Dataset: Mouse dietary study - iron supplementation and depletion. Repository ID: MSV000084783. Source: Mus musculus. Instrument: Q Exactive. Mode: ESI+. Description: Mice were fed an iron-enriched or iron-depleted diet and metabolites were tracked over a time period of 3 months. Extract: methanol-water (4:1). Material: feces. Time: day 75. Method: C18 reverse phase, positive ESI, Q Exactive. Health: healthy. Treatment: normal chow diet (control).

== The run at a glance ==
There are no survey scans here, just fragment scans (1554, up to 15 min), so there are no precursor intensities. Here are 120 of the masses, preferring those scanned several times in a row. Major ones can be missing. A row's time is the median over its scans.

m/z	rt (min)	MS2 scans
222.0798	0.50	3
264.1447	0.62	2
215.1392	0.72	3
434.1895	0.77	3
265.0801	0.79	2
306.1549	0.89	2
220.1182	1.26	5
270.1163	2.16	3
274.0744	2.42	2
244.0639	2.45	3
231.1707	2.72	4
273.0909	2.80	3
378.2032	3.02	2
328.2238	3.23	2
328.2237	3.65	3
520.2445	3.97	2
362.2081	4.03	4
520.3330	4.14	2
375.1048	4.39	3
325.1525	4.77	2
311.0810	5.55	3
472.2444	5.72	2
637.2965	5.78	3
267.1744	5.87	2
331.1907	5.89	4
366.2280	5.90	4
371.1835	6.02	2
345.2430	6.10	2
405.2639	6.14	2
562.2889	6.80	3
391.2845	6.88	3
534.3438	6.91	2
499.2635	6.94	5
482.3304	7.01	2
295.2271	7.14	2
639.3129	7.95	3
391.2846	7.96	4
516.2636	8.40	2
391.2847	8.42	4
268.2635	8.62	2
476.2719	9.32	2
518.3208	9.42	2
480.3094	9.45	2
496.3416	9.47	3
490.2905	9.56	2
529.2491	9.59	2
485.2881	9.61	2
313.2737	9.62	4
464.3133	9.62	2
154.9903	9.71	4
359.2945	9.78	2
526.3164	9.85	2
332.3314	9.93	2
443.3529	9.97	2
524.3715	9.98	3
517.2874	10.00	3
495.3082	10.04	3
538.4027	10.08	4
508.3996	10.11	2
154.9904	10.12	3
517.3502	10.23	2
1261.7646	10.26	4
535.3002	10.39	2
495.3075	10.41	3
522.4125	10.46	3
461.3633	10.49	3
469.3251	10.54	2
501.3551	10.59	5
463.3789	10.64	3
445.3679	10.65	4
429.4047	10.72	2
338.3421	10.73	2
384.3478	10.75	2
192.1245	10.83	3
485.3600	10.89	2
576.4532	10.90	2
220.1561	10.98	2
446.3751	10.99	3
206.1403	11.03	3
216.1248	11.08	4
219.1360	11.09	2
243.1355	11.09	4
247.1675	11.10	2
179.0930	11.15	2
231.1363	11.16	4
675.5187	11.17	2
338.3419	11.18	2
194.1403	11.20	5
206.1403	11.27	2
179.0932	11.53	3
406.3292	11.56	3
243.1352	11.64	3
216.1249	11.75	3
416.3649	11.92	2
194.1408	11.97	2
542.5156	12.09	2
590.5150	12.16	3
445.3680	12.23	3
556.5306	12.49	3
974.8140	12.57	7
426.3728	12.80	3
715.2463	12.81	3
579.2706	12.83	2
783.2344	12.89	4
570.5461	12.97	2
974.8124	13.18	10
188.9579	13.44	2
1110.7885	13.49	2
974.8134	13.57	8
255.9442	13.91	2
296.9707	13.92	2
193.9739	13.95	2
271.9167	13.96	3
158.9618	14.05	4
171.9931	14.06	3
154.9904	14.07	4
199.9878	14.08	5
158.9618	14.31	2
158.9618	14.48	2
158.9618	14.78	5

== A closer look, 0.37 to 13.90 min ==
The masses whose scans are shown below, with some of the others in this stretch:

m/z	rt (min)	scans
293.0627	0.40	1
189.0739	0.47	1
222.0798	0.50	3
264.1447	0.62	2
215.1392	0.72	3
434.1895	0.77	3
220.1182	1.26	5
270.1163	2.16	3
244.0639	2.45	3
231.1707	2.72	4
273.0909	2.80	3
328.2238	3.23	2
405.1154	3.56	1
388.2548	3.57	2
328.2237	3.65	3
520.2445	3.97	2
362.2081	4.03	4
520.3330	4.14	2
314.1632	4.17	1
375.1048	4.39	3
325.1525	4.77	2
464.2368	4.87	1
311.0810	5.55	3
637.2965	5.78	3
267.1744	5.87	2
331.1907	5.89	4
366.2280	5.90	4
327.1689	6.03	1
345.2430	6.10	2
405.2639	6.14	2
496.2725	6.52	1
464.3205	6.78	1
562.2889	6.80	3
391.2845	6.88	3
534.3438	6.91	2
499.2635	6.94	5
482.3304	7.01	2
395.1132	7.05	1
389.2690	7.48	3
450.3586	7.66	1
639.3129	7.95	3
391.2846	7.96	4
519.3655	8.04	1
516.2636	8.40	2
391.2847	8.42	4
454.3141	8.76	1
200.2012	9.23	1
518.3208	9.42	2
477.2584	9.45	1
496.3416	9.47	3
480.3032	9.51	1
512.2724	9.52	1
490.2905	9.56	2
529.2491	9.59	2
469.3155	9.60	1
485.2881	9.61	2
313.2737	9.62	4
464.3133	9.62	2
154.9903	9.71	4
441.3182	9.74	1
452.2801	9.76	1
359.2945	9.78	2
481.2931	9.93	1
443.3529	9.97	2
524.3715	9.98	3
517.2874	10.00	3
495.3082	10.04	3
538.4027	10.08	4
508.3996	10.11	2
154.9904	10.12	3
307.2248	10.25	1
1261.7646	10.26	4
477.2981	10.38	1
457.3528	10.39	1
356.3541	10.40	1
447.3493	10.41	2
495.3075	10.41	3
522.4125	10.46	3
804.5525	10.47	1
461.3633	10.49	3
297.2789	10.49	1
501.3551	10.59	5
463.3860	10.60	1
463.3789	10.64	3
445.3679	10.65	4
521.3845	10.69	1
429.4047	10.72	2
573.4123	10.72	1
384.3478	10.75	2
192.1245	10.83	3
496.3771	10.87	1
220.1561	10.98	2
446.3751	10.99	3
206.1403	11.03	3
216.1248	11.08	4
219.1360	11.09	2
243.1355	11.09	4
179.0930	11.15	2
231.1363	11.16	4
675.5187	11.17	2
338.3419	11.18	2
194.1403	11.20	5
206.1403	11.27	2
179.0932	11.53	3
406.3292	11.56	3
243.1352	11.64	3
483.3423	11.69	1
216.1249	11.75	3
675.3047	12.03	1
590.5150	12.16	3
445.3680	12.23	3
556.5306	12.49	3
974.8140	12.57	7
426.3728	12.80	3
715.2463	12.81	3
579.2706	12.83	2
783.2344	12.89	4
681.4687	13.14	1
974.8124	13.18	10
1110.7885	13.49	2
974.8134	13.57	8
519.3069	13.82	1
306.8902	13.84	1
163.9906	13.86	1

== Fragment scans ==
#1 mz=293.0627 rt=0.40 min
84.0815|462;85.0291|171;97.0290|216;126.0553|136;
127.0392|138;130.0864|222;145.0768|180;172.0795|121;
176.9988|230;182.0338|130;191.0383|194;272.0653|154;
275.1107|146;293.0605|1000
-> Low-mass fragments fit 127.0392 C6H7O3+, 97.0290 C5H5O2+, 85.0291 C4H5O2+, 84.0815 C5H10N+. Commonly read as 84.0815 (lysine or pipecolate immonium), though other structures fit. No confident formula. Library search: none.

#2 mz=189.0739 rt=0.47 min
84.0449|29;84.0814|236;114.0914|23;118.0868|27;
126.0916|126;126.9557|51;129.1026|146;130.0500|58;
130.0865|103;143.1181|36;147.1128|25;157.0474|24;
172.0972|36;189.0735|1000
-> Losses from the precursor: CH4O to 157.0474. Low-mass fragments fit 130.0500 C5H8NO3+, 84.0814 C5H10N+, 84.0449 C4H6NO+. Commonly read as 84.0814 (lysine or pipecolate immonium), though other structures fit. No confident formula. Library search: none.

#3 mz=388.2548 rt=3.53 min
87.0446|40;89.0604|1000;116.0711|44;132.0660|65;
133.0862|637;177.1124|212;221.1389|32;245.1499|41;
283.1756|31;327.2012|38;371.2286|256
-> Likely Octaethylene glycol, OCCOCCOCCOCCOCCOCCOCCOCCO (C16H34O9, [M+NH4]+). Class: Organooxygen compounds.
Fragment ions: m/z 87.0446 C4H7O2+; m/z 89.0604 C4H9O2+ (piece *CCOCCO); m/z 133.0862 C6H13O3+ (piece *CCOCCOCCO); m/z 177.1124 C8H17O4+ (piece *CCOCCOCCOCCO); m/z 371.2286 C16H35O9+
Structure candidates for C16H34O9 [M+NH4]+, most likely first: Octaethylene glycol, OCCOCCOCCOCCOCCOCCOCCOCCO, p=90%; none of these, p=10%

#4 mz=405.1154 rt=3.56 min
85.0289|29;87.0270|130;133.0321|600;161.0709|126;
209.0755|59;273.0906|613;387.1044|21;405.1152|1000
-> Tentative formulas, best first: C18H22N4O3PS+ 0.44; C16H25N2O6S2+ 0.27; C19H22ClN4O2S+ 0.15. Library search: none.

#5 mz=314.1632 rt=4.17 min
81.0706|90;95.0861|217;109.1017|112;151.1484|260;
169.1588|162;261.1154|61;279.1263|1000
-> Losses from the precursor: H2O + NH3 to 279.1263. Low-mass fragments fit 151.1484 C11H19+, 109.1017 C8H13+, 95.0861 C7H11+, 81.0706 C6H9+. Tentative formulas, best first: C12H28NO6S+ 0.20; C14H25N3O3P+ 0.16. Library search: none.

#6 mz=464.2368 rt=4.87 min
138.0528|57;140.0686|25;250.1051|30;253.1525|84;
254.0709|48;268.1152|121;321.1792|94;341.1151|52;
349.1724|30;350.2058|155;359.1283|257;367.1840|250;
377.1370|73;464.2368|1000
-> Likely formula C21H35N3O7 ([M+Na]+, ion C21H35N3NaO7+). Class: Carboxylic acids and derivatives.
Fragment ions: m/z 138.0528 C5H9NNaO2+; m/z 140.0686 C5H11NNaO2+; m/z 253.1525 C11H22N2NaO3+; m/z 321.1792 C15H26N2NaO4+; m/z 350.2058 C16H29N3NaO4+; m/z 367.1840 C16H28N2NaO6+; m/z 464.2368 precursor
Structure candidates for C21H35N3O7 [M+Na]+, most likely first: CC(C)CC(NC(=O)CCCC(=O)O)C(=O)NC(C(=O)N1CCCC1C(=O)O)C(C)C (in silico), p=17%; COC(=O)CCC(=O)NC(CC(C)C)C(=O)NC(C(=O)N1CCCC1C(=O)O)C(C)C, p=4%; CCC(C)C(NC(=O)CCCC(=O)O)C(=O)NC(C(=O)N1CCCC1C(=O)O)C(C)C (in silico), p=3%; none of these, p=76%

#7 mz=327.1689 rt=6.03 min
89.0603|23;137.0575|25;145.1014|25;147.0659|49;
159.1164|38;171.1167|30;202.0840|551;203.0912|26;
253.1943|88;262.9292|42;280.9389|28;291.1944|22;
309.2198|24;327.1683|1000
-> Low-mass fragments fit 171.1167 C13H15+, 147.0659 C6H11O4+. No confident formula. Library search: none.

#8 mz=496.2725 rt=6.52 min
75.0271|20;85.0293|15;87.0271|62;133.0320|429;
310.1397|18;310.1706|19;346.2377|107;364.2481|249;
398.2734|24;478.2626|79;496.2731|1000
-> Losses from the precursor: H2O to 478.2626. Tentative formulas, best first: C26H42NO6S+ 0.89. Assuming C26H42NO6S+: assigned ions: 478.2626 C26H40NO5S+, 398.2734 C22H40NO3S+, 364.2481 C21H34NO4+, 346.2377 C21H32NO3+, 310.1706 C13H28NO5S+, 133.0320 C5H9O2S+, 87.0271 C4H7S+, 75.0271 C3H7S+. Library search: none.

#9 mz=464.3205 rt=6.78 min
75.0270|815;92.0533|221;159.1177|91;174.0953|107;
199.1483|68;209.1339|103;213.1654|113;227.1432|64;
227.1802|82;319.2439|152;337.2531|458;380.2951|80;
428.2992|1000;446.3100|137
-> [M+H-H2O]+ of C27H47NO4S; best candidate, uncertain: CSCCNC(=O)CCC(C)C1CCC2C3C(O)CC4CC(O)CCC4(C)C3CC(O)C12C. Class: Steroids and steroid derivatives.
Fragment ions: m/z 75.0270 C3H7S+; m/z 92.0533 C3H10NS+; m/z 159.1177 C12H15+; m/z 174.0953 C8H16NOS+; m/z 199.1483 C15H19+; m/z 209.1339 C16H17+; m/z 213.1654 C16H21+; m/z 227.1432 C16H19O+; m/z 227.1802 C17H23+; m/z 319.2439 C24H31+; m/z 337.2531 C24H33O+; m/z 380.2951 C26H38NO+; m/z 428.2992 C27H42NOS+; m/z 446.3100 C27H44NO2S+
Structure candidates for C27H47NO4S [M+H-H2O]+, most likely first: CSCCNC(=O)CCC(C)C1CCC2C3C(O)CC4CC(O)CCC4(C)C3CC(O)C12C, p=55%; CSCCNC(=O)CCC(C)C1CCC2C3C(O)C(O)C4CC(O)CCC4(C)C3CCC12C, p=9%; none of these, p=36%

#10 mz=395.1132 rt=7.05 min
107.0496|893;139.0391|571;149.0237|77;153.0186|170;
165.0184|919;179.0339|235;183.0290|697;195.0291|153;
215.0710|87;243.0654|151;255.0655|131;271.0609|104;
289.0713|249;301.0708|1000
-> Likely formula C22H18O7 ([M+H]+, ion C22H19O7+). Class: Diarylheptanoids.
Fragment ions: m/z 107.0496 C7H7O+; m/z 139.0391 C7H7O3+; m/z 149.0237 C8H5O3+; m/z 153.0186 C7H5O4+; m/z 165.0184 C8H5O4+; m/z 179.0339 C9H7O4+; m/z 183.0290 C8H7O5+; m/z 195.0291 C9H7O5+; m/z 215.0710 C13H11O3+; m/z 243.0654 C14H11O4+; m/z 255.0655 C15H11O4+; m/z 271.0609 C15H11O5+; m/z 289.0713 C15H13O6+; m/z 301.0708 C16H13O6+
Structure candidates for C22H18O7 [M+H]+, most likely first: O=C1c2c(O)cc(O)c(Cc3ccccc3O)c2OC(c2ccc(O)cc2)C1O (in silico), p=11%; Gericudranin E, O=C1c2c(cc(O)c(Cc3ccc(O)cc3)c2O)OC(c2ccc(O)cc2)C1O, p=4%; O=C1c2c(cc(O)c(Cc3ccccc3O)c2O)OC(c2ccc(O)cc2)C1O (in silico), p=3%; none of these, p=82%

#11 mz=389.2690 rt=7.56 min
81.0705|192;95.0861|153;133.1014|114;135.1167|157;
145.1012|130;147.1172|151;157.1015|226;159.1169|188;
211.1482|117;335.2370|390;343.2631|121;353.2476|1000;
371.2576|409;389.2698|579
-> Likely formula C24H40O6 ([M+H-2H2O]+, ion C24H37O4+). Class: Steroids and steroid derivatives.
Fragment ions: m/z 81.0705 C6H9+; m/z 95.0861 C7H11+; m/z 133.1014 C10H13+; m/z 135.1167 C10H15+; m/z 145.1012 C11H13+; m/z 147.1172 C11H15+; m/z 157.1015 C12H13+; m/z 159.1169 C12H15+; m/z 211.1482 C16H19+; m/z 335.2370 C24H31O+; m/z 343.2631 C23H35O2+; m/z 353.2476 C24H33O2+; m/z 389.2698 precursor
Structure candidates, most likely first: 3beta,7alpha,12alpha-Trihydroxychol-5-en-24-oic Acid, CC(CCC(=O)O)C1CCC2C3C(O)C=C4CC(O)CCC4(C)C3CC(O)C12C as [M+H-H2O]+, p=11%; CC(CCC(=O)O)C1CCC2C3C(O)C(O)C4CC(O)CCC4(C)C3CC(O)C12C as [M+H-2H2O]+, p=5%; CC(CCC(=O)O)C1CCC2C3C(=O)C(O)C4CC(O)CCC4(C)C3CCC12C as [M+H-H2O]+, p=4%; none of these, p=80%

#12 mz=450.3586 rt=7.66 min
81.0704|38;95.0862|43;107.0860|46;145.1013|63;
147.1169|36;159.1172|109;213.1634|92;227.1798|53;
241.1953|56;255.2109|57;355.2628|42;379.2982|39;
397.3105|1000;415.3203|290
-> Likely formula C27H44O4 ([M+NH4]+, ion C27H48NO4+).
Fragment ions: m/z 95.0862 C7H11+; m/z 107.0860 C8H11+; m/z 145.1013 C11H13+; m/z 159.1172 C12H15+; m/z 227.1798 C17H23+; m/z 241.1953 C18H25+; m/z 355.2628 C24H35O2+; m/z 397.3105 C27H41O2+; m/z 415.3203 C27H43O3+
Structure candidates for C27H44O4 [M+NH4]+, most likely first: 3beta,7alpha-Dihydroxy-5-cholestenoate, CC(CCCC(C)C1CCC2C3C(O)C=C4CC(O)CCC4(C)C3CCC12C)C(=O)O, p=17%; CC(CCCC(C)C1CCC2C3=CCC4CC(O)CCC4(C)C3CC(O)C21C)C(=O)O (in silico), p=3%; none of these, p=80%

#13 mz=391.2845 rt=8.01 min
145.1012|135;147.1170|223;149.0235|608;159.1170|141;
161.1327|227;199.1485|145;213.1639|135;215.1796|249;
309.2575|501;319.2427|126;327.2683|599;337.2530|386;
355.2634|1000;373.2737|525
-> [M+H]+ of C24H38O4; probably 12-Ketolithocholic acid, CC(CCC(=O)O)C1CCC2C3CCC4CC(O)CCC4(C)C3CC(=O)C12C or a near isomer. Class: Steroids and steroid derivatives.
Fragment ions: m/z 145.1012 C11H13+; m/z 147.1170 C11H15+; m/z 149.0235 C8H5O3+; m/z 159.1170 C12H15+; m/z 161.1327 C12H17+; m/z 199.1485 C15H19+; m/z 213.1639 C16H21+; m/z 215.1796 C16H23+; m/z 309.2575 C23H33+; m/z 319.2427 C24H31+; m/z 327.2683 C23H35O+; m/z 337.2530 C24H33O+; m/z 355.2634 C24H35O2+; m/z 373.2737 C24H37O3+
Structure candidates for C24H38O4 [M+H]+, most likely first: 12-Ketolithocholic acid, CC(CCC(=O)O)C1CCC2C3CCC4CC(O)CCC4(C)C3CC(=O)C12C, p=28%; 3beta-Hydroxy-11-oxo-5beta-cholan-24-oic Acid, CC(CCC(=O)O)C1CCC2C3CCC4CC(O)CCC4(C)C3C(=O)CC12C, p=12%; 3alpha,7beta-Dihydroxy-5beta-chol-22-en-24-oic Acid, CC(C=CC(=O)O)C1CCC2C3C(O)CC4CC(O)CCC4(C)C3CCC12C, p=6%; 7beta-Hydroxy-12-oxo-5beta-cholan-24-oic Acid, CC(CCC(=O)O)C1CCC2C3C(O)CC4CCCCC4(C)C3CC(=O)C12C, p=5%; none of these, p=49%

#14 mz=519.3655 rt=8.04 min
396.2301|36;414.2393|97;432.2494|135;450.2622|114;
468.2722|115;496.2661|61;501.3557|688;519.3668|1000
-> Tentative composition C29H52NaO6+.
Fragment ions: m/z 501.3557 C29H50NaO5+; m/z 519.3668 precursor
Structure candidates for C29H52O6 [M+Na]+, most likely first: CCC(CCC(C)C1C(O)C(O)C2C1(C)CCC1C3(C)CCC(O)CC3C(O)CC12O)C(C)CO, p=36%; none of these, p=64%

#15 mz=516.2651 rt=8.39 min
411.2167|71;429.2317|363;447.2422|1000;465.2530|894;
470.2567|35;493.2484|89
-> Tentative formulas, best first: C25H42NO8S+ 0.08. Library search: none.

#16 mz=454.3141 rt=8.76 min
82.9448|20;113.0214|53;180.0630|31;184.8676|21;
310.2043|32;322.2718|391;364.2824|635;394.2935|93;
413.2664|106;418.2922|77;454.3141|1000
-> Likely formula C23H45NO6 ([M+Na]+, ion C23H45NNaO6+). Another ion of the same compound would help confirm this.
Fragment ions: m/z 113.0214 C3H6NaO3+; m/z 180.0630 C7H11NNaO3+; m/z 322.2718 C18H37NNaO2+; m/z 364.2824 C20H39NNaO3+; m/z 394.2935 C21H41NNaO4+; m/z 454.3141 precursor

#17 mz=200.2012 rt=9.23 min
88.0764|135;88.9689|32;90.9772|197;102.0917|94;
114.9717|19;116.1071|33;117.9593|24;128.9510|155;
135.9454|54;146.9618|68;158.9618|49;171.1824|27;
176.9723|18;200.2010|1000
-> Tentative composition C12H26NO+.

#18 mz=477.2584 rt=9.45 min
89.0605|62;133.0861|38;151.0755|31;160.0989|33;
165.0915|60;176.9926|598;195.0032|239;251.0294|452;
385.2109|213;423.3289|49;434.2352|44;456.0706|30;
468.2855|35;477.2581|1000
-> A weak lead: LPG O-15:1, C21H43O8P, [M+Na]+.
Fragment ions: m/z 89.0605 C4H9O2+; m/z 133.0861 C6H13O3+; m/z 151.0755 C9H11O2+; m/z 165.0915 C10H13O2+; m/z 176.9926 C3H7NaO5P+; m/z 195.0032 C3H9NaO6P+; m/z 251.0294 C6H13NaO7P+; m/z 477.2581 precursor

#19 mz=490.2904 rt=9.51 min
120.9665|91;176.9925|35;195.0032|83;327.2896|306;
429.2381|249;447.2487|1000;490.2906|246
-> A weak lead: LPE 17:0, C22H46NO7P, [M+Na]+.
Fragment ions: m/z 195.0032 C3H9NaO6P+; m/z 327.2896 C20H39O3+; m/z 429.2381 C20H39NaO6P+; m/z 447.2487 C20H41NaO7P+; m/z 490.2906 precursor

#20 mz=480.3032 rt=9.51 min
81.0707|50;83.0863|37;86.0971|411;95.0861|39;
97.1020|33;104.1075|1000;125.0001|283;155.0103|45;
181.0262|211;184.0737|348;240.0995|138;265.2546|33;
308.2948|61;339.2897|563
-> Low-mass fragments fit 104.1075 C5H14NO+, 86.0971 C5H12N+. Commonly read as 104.1075 (choline), though other structures fit. No confident formula. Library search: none.

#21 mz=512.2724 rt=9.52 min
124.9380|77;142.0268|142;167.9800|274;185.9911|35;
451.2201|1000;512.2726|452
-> Comes out with scan 19, and together they fit one molecule, C22H46NO7P, as [M+Na]+ there and [M+2Na-H]+ here. Going by this scan only: Tentative formulas, best first: C23H48NO5P2S+ 0.08. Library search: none.

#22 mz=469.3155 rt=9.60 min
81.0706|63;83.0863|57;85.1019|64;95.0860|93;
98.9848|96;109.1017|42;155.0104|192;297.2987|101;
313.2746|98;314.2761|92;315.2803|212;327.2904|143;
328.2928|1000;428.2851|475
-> Low-mass fragments fit 95.0860 C7H11+, 85.1019 C6H13+, 83.0863 C6H11+, 81.0706 C6H9+. No confident formula. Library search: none.

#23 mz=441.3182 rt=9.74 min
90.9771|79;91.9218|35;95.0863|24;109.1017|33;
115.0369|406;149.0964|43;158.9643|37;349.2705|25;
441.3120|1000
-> Low-mass fragments fit 149.0964 C10H13O+, 109.1017 C8H13+, 95.0863 C7H11+. No confident formula. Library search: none.

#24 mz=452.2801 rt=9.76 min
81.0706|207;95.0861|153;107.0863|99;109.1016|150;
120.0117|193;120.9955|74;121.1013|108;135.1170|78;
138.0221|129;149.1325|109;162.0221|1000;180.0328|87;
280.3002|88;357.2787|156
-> Low-mass fragments fit 149.1325 C11H17+, 135.1170 C10H15+, 121.1013 C9H13+, 109.1016 C8H13+, 107.0863 C8H11+, 95.0861 C7H11+, 81.0706 C6H9+. No confident formula. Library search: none.

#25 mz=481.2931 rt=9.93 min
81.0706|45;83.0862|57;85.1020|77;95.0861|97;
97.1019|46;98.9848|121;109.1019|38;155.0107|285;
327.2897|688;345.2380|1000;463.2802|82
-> Tentative composition C23H46O8P+.
Fragment ions: m/z 81.0706 C6H9+; m/z 83.0862 C6H11+; m/z 85.1020 C6H13+; m/z 95.0861 C7H11+; m/z 97.1019 C7H13+; m/z 98.9848 H4O4P+; m/z 155.0107 C3H8O5P+; m/z 327.2897 C20H39O3+

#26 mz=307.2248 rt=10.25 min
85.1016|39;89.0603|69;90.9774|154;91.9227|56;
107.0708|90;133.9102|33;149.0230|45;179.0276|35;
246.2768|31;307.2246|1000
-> Low-mass fragments fit 107.0708 C4H11O3+, 89.0603 C4H9O2+, 85.1016 C6H13+. Commonly read as 89.0603 (polyethylene glycol unit), though other structures fit. No confident formula. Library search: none.

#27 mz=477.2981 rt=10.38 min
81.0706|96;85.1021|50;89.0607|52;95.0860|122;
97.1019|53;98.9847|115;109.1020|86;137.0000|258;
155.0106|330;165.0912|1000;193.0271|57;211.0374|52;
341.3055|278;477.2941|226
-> Probably LPG 18:0, C24H49O9P, as [M+H-2H2O]+.
Fragment ions: m/z 81.0706 C6H9+; m/z 85.1021 C6H13+; m/z 95.0860 C7H11+; m/z 97.1019 C7H13+; m/z 98.9847 H4O4P+; m/z 109.1020 C8H13+; m/z 137.0000 C3H6O4P+; m/z 155.0106 C3H8O5P+; m/z 165.0912 C10H13O2+; m/z 193.0271 C6H10O5P+; m/z 211.0374 C6H12O6P+; m/z 341.3055 C21H41O3+; m/z 477.2941 precursor

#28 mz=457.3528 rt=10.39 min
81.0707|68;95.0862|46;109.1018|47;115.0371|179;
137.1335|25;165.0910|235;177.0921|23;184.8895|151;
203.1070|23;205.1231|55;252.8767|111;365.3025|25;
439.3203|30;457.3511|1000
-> Low-mass fragments fit 137.1335 C10H17+, 109.1018 C8H13+, 95.0862 C7H11+, 81.0707 C6H9+. No confident formula. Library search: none.

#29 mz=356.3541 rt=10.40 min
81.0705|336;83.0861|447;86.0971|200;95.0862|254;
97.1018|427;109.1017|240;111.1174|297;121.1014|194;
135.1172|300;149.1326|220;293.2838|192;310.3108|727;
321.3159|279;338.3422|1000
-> Tentative composition C22H46NO2+. Another ion of the same compound would help confirm this.
Fragment ions: m/z 81.0705 C6H9+; m/z 83.0861 C6H11+; m/z 86.0971 C5H12N+; m/z 95.0862 C7H11+; m/z 97.1018 C7H13+; m/z 109.1017 C8H13+; m/z 111.1174 C8H15+; m/z 121.1014 C9H13+; m/z 135.1172 C10H15+; m/z 149.1326 C11H17+; m/z 293.2838 C20H37O+; m/z 310.3108 C20H40NO+; m/z 321.3159 C22H41O+; m/z 338.3422 C22H44NO+

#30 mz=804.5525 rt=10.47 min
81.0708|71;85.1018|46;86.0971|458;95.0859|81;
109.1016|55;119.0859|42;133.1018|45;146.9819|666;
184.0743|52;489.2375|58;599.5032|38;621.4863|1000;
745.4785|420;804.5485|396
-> A weak lead: PC 36:4, C44H80NO8P, [M+Na]+.
Fragment ions: m/z 81.0708 C6H9+; m/z 85.1018 C6H13+; m/z 86.0971 C5H12N+; m/z 95.0859 C7H11+; m/z 109.1016 C8H13+; m/z 119.0859 C9H11+; m/z 133.1018 C10H13+; m/z 146.9819 C2H5NaO4P+; m/z 489.2375 C25H39NaO6P+; m/z 745.4785 C41H71NaO8P+; m/z 804.5485 precursor

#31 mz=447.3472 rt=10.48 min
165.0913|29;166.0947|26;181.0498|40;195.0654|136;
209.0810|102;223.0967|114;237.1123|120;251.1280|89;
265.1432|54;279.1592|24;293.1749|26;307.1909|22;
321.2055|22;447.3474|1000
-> Tentative composition C28H47O4+.
Fragment ions: m/z 165.0913 C10H13O2+; m/z 181.0498 C9H9O4+; m/z 195.0654 C10H11O4+; m/z 209.0810 C11H13O4+; m/z 223.0967 C12H15O4+; m/z 237.1123 C13H17O4+; m/z 251.1280 C14H19O4+; m/z 265.1432 C15H21O4+; m/z 279.1592 C16H23O4+; m/z 293.1749 C17H25O4+; m/z 307.1909 C18H27O4+; m/z 447.3474 precursor

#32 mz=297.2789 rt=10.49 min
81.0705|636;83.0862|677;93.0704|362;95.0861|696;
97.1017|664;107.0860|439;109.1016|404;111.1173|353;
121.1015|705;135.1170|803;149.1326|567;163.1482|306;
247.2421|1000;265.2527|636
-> Likely formula C19H36O2 ([M+H]+, ion C19H37O2+). Class: Fatty Acyls.
Fragment ions: m/z 81.0705 C6H9+; m/z 83.0862 C6H11+; m/z 93.0704 C7H9+; m/z 95.0861 C7H11+; m/z 97.1017 C7H13+; m/z 107.0860 C8H11+; m/z 109.1016 C8H13+; m/z 111.1173 C8H15+; m/z 121.1015 C9H13+; m/z 135.1170 C10H15+; m/z 149.1326 C11H17+; m/z 163.1482 C12H19+; m/z 247.2421 C18H31+; m/z 265.2527 C18H33O+

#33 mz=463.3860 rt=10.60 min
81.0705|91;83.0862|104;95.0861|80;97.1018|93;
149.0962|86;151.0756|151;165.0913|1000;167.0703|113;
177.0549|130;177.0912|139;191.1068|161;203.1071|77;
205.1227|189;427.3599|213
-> Low-mass fragments fit 97.1018 C7H13+, 95.0861 C7H11+, 83.0862 C6H11+, 81.0705 C6H9+. No confident formula. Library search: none.

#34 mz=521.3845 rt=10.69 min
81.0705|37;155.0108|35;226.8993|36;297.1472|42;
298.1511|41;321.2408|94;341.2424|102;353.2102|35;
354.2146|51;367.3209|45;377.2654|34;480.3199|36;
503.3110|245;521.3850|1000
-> Low-mass fragments fit 81.0705 C6H9+. No confident formula. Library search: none.

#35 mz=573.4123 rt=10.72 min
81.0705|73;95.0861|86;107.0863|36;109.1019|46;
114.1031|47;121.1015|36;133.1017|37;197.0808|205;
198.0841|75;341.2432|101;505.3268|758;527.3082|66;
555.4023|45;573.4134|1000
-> Low-mass fragments fit 114.1031 C5H12N3+, 109.1019 C8H13+, 95.0861 C7H11+, 81.0705 C6H9+. No confident formula. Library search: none.

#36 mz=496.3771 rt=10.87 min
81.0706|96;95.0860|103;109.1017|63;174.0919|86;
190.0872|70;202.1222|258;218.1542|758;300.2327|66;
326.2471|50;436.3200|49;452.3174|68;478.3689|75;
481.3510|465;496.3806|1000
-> Low-mass fragments fit 109.1017 C8H13+, 95.0860 C7H11+, 81.0706 C6H9+. No confident formula. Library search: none.

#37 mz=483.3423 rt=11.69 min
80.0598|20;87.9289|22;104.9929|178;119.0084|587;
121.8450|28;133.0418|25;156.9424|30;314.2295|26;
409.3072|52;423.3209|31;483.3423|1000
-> Tentative formulas, best first: C28H52O2PS+ 0.28. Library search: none.

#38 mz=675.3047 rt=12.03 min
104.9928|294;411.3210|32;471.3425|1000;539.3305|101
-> No confident formula. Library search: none.

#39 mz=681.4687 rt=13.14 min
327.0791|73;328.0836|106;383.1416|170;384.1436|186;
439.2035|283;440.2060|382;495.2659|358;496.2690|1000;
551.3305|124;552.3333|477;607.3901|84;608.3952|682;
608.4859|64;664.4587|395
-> Tentative formulas, best first: C37H65N2O9+ 0.09. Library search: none.

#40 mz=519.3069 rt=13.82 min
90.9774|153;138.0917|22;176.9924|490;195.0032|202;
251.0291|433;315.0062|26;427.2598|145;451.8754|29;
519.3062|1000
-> A weak lead: LPG O-18:1, C24H49O8P, [M+Na]+.
Fragment ions: m/z 176.9924 C3H7NaO5P+; m/z 195.0032 C3H9NaO6P+; m/z 251.0291 C6H13NaO7P+; m/z 427.2598 C21H41NaO5P+; m/z 519.3062 precursor

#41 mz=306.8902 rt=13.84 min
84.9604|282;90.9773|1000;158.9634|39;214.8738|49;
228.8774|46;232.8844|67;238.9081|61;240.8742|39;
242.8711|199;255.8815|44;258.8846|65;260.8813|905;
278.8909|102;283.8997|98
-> Reads as inorganic or metal-containing ion.

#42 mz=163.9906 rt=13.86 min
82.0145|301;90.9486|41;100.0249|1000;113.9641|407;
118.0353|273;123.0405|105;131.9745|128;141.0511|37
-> Likely iron adduct ion: FeC5H6N3+.

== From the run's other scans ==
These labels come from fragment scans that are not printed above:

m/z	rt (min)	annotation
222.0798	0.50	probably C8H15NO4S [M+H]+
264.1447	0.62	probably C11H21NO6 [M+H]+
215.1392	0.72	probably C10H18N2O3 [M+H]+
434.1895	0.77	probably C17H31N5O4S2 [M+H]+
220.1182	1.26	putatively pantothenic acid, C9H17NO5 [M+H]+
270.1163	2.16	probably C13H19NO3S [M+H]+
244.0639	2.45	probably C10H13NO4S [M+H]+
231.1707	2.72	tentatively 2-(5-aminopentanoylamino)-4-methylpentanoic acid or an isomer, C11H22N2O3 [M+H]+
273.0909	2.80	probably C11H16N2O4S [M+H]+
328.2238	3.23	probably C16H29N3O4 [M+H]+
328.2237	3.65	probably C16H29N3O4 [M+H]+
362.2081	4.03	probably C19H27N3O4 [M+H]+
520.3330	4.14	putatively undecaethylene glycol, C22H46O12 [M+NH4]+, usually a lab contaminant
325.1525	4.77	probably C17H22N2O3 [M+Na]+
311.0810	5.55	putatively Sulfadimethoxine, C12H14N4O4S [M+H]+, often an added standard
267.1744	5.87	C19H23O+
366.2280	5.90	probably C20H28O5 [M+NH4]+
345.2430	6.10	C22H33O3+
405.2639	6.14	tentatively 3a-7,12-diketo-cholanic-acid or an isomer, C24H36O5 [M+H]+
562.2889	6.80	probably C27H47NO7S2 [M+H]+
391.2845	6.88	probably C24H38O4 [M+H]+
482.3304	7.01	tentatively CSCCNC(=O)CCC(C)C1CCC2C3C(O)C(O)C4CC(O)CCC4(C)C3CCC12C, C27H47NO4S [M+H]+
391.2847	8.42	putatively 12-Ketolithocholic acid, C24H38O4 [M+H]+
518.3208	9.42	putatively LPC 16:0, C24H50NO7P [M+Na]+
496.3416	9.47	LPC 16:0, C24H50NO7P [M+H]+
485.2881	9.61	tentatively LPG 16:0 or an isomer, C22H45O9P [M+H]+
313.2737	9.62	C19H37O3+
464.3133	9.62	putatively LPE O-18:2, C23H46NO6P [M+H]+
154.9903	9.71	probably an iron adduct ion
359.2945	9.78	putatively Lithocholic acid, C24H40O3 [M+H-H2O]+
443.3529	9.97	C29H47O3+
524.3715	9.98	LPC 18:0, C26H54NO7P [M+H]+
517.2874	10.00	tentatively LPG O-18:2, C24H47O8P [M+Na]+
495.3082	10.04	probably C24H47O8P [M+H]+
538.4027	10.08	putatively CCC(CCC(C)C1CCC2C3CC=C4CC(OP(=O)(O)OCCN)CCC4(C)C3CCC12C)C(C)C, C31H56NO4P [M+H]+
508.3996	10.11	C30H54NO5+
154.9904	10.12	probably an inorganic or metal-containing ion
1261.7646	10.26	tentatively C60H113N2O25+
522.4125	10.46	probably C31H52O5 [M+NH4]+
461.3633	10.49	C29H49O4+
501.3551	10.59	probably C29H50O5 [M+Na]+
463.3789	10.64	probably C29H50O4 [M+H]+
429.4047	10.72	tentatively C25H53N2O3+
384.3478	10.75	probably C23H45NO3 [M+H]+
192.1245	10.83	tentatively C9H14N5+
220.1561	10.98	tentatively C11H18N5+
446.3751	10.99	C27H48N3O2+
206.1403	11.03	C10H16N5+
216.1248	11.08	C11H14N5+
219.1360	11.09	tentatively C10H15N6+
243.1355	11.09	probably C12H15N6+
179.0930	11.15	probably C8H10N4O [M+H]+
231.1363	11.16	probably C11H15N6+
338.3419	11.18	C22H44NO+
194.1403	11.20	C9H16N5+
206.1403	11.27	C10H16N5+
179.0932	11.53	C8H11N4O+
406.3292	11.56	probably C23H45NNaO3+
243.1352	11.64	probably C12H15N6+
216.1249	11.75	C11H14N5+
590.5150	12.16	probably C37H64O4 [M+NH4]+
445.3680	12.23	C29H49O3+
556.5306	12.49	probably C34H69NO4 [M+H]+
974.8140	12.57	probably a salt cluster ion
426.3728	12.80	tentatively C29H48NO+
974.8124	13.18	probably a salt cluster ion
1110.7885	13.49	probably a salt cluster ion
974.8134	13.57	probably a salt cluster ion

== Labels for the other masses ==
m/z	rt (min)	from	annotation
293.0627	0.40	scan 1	no label
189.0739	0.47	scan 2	no label
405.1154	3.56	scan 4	no label
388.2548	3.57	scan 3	likely Octaethylene glycol, C16H34O9 [M+NH4]+, usually a lab contaminant
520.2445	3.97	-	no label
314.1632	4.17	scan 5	no label
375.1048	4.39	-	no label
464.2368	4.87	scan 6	probably C21H35N3O7 [M+Na]+
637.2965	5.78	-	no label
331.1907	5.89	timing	probably [M+H-H2O]+ of the molecule that gives 366.2280 (C20H28O5)
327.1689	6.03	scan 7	no label
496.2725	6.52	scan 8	no label
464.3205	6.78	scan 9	tentatively CSCCNC(=O)CCC(C)C1CCC2C3C(O)CC4CC(O)CCC4(C)C3CC(O)C12C, C27H47NO4S [M+H-H2O]+
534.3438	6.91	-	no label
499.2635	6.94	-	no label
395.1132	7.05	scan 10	probably C22H18O7 [M+H]+
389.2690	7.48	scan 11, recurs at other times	probably C24H40O6 [M+H-2H2O]+ (perhaps background, or a peak's tail)
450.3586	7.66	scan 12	probably C27H44O4 [M+NH4]+
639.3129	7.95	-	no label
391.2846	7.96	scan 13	likely 12-Ketolithocholic acid or an isomer, C24H38O4 [M+H]+
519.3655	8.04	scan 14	tentatively C29H52NaO6+
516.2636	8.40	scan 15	no label
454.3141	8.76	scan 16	probably C23H45NO6 [M+Na]+
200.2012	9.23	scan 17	tentatively C12H26NO+
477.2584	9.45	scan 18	tentatively LPG O-15:1, C21H43O8P [M+Na]+
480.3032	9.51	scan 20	no label
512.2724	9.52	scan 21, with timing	probably [M+2Na-H]+ of the molecule that gives 490.2905 (tentatively LPE 17:0)
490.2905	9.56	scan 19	tentatively LPE 17:0, C22H46NO7P [M+Na]+
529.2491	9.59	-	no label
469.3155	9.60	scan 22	no label
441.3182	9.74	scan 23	no label
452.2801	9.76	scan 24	no label
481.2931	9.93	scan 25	tentatively C23H46O8P+
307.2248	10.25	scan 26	no label
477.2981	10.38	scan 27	likely LPG 18:0, C24H49O9P [M+H-2H2O]+
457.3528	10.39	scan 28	no label
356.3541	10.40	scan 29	tentatively C22H46NO2+
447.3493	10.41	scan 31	tentatively C28H47O4+
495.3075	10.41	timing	probably [M+H-H2O]+ of the molecule that gives 477.2981 (likely LPG 18:0)
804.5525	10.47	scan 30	tentatively PC 36:4, C44H80NO8P [M+Na]+
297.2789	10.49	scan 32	probably C19H36O2 [M+H]+
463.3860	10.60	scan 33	no label
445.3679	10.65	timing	probably [M+H-H2O]+ of the molecule that gives 463.3789 (C29H50O4)
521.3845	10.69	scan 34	no label
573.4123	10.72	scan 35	no label
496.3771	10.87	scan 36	no label
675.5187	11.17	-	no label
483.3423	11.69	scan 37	no label
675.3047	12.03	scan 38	no label
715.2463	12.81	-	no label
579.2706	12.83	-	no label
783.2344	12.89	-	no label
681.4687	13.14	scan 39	no label
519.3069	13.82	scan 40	tentatively LPG O-18:1, C24H49O8P [M+Na]+
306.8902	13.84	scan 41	probably an inorganic or metal-containing ion
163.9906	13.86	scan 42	probably an iron adduct ion

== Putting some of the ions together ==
- At 5.90 min, 2 masses probably come from one molecule, C20H28O5: 366.2280 [M+NH4]+ and 331.1907 [M+H-H2O]+.
- At 9.56 min, 2 masses probably come from one molecule, tentatively LPE 17:0 (C22H46NO7P): 490.2905 [M+Na]+ and 512.2724 [M+2Na-H]+.
- At 10.38 min, 2 masses probably come from one molecule, likely LPG 18:0 (C24H49O9P): 477.2981 [M+H-2H2O]+ and 495.3075 [M+H-H2O]+.
- At 10.64 min, 2 masses probably come from one molecule, C29H50O4: 463.3789 [M+H]+ and 445.3679 [M+H-H2O]+.